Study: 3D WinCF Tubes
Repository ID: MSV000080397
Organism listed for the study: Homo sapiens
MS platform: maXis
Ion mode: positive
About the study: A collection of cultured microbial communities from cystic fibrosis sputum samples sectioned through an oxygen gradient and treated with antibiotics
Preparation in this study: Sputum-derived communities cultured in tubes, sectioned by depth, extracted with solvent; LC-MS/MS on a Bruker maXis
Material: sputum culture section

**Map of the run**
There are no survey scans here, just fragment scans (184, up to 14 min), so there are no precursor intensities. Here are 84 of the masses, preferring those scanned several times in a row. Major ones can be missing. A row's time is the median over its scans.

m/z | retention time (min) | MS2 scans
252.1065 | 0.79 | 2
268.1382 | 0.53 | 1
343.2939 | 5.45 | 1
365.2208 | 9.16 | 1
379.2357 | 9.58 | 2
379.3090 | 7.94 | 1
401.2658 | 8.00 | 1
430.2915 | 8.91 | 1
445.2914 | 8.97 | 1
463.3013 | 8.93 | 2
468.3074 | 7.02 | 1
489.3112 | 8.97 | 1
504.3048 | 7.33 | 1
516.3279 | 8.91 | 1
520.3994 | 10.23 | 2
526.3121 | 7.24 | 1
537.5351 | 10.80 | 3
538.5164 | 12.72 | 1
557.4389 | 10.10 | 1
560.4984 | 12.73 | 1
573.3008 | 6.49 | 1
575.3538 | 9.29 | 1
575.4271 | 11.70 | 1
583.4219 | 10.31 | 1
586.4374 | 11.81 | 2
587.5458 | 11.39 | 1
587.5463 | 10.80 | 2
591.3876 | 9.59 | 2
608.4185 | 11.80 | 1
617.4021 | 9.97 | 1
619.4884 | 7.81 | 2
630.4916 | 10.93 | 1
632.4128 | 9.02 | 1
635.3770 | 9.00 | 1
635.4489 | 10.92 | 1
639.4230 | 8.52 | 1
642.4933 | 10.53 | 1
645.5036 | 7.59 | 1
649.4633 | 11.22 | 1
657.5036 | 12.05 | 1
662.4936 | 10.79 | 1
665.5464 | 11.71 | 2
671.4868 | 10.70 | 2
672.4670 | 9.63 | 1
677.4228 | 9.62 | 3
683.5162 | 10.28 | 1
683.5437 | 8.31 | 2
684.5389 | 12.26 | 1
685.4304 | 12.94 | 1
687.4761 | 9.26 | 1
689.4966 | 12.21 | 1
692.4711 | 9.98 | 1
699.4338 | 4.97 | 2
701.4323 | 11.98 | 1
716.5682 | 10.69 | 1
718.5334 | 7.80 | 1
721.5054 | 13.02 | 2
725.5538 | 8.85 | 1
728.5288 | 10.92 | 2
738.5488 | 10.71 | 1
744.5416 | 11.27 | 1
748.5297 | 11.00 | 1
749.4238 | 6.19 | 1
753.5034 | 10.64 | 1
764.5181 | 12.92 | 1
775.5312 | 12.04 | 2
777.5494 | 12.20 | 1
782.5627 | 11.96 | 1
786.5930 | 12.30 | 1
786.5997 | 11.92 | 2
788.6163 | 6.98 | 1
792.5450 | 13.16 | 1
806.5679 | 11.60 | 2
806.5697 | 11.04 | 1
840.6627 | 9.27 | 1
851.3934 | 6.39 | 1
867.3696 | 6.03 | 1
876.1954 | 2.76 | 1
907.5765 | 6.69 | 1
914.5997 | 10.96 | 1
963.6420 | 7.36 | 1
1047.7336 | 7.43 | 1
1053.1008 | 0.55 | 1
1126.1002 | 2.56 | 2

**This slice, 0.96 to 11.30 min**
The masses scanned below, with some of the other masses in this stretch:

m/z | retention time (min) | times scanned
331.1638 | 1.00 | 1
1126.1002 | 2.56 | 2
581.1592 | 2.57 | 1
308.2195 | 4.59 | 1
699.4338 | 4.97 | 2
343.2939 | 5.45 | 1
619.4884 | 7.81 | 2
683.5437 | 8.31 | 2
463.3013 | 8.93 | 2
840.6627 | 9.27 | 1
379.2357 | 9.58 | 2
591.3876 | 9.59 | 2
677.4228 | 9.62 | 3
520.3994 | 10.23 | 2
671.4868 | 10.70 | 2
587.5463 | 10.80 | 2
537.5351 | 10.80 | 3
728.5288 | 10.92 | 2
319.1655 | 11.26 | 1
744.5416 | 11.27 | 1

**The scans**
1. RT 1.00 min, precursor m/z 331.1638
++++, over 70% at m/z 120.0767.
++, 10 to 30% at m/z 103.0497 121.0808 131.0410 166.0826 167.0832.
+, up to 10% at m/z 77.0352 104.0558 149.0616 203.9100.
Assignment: The ion is C18H23N2O4+. This scan alone may not settle the call.
Fragment ions:
  103.0497: C3H7N2O2+

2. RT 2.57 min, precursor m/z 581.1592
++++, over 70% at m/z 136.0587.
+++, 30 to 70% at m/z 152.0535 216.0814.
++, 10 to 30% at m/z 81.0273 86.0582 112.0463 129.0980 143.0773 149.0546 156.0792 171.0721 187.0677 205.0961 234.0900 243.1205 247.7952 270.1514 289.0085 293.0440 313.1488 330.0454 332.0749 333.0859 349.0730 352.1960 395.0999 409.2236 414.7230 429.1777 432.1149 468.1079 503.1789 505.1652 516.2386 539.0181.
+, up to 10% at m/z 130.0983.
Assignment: Ion formula probably C20H26N10O9P+.
Fragment ions:
  149.0546: C4H9N2O4+
Possible structures for C20H25N10O9P [M+H]+ (probability):
  Nc1nc2c(ncn2C2CC(O)C(COP(=O)(O)OC3CC(n4cnc5c(N)ncnc54)OC3CO)O2)c(=O)[nH]1: 38%
  Nc1nc2c(ncn2C2CC(OP(=O)(O)OCC3OC(n4cnc5c(N)ncnc54)CC3O)C(CO)O2)c(=O)[nH]1: 7%
  not listed: 55%

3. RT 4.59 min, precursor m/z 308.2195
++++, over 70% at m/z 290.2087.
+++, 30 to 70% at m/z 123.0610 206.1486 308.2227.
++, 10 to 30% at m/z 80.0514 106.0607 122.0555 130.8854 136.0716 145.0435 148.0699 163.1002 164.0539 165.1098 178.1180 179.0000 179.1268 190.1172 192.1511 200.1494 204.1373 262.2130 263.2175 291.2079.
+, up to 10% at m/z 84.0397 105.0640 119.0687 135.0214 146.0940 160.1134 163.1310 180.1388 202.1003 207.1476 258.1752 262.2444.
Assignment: Ion formula probably C18H30NO3+. This scan alone may not settle the call. Some main peaks are unassigned, so the spectrum may be mixed.

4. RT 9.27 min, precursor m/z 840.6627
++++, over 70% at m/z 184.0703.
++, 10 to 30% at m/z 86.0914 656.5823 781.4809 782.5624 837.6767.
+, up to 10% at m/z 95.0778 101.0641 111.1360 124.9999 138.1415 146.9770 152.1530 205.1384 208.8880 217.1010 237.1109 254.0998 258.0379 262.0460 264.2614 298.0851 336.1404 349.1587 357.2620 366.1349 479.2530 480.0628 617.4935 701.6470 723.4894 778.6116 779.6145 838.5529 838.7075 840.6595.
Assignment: Ion formula probably C48H92N2O7P+. The selected precursor is its M+1 isotope peak.

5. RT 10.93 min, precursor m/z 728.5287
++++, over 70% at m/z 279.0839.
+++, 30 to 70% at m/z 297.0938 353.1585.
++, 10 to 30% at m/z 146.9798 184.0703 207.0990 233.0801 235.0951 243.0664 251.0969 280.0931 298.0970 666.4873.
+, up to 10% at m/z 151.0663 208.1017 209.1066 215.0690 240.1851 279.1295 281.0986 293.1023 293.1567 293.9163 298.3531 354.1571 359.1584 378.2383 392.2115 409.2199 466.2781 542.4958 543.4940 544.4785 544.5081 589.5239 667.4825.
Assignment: Ranked ion formulas (unconfirmed): C38H75NNaO10+, score 0.12. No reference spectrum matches.

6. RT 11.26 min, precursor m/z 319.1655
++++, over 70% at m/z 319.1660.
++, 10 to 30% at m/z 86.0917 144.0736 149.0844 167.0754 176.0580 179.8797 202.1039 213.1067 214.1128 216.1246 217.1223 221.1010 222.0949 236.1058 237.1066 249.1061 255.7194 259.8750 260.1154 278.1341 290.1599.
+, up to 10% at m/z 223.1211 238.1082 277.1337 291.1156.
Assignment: Ion formula probably C20H24NaO2+. This ion alone may not settle the call. Some main peaks are unassigned, so the spectrum may be mixed.

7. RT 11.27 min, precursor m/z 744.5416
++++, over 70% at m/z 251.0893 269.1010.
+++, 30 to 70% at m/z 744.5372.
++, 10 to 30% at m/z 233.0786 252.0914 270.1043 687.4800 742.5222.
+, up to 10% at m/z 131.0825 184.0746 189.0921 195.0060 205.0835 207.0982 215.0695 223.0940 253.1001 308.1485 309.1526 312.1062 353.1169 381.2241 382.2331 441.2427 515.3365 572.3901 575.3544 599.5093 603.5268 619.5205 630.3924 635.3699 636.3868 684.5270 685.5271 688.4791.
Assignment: Ranked ion formulas (unconfirmed): C44H74NO8+, score 0.37. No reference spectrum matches.

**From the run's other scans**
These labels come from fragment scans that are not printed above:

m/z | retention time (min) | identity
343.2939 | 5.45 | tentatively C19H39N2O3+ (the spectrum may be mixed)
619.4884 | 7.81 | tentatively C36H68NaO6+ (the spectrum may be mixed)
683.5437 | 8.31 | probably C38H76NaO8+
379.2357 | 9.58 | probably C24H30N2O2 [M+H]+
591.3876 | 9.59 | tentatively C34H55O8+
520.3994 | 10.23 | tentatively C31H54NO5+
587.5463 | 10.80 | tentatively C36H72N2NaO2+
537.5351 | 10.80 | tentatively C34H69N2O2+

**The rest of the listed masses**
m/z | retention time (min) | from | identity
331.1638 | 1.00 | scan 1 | probably C18H23N2O4+
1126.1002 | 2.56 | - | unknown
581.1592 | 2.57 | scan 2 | tentatively C20H26N10O9P+
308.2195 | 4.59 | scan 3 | tentatively C18H30NO3+ (the spectrum may be mixed)
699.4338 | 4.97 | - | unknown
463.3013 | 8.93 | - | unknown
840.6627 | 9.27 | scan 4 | perhaps an isotope peak of C48H92N2O7P+
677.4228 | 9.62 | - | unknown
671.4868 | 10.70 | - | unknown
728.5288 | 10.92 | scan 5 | unknown
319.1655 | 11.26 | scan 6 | tentatively C20H24NaO2+ (the spectrum may be mixed)
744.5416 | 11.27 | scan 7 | unknown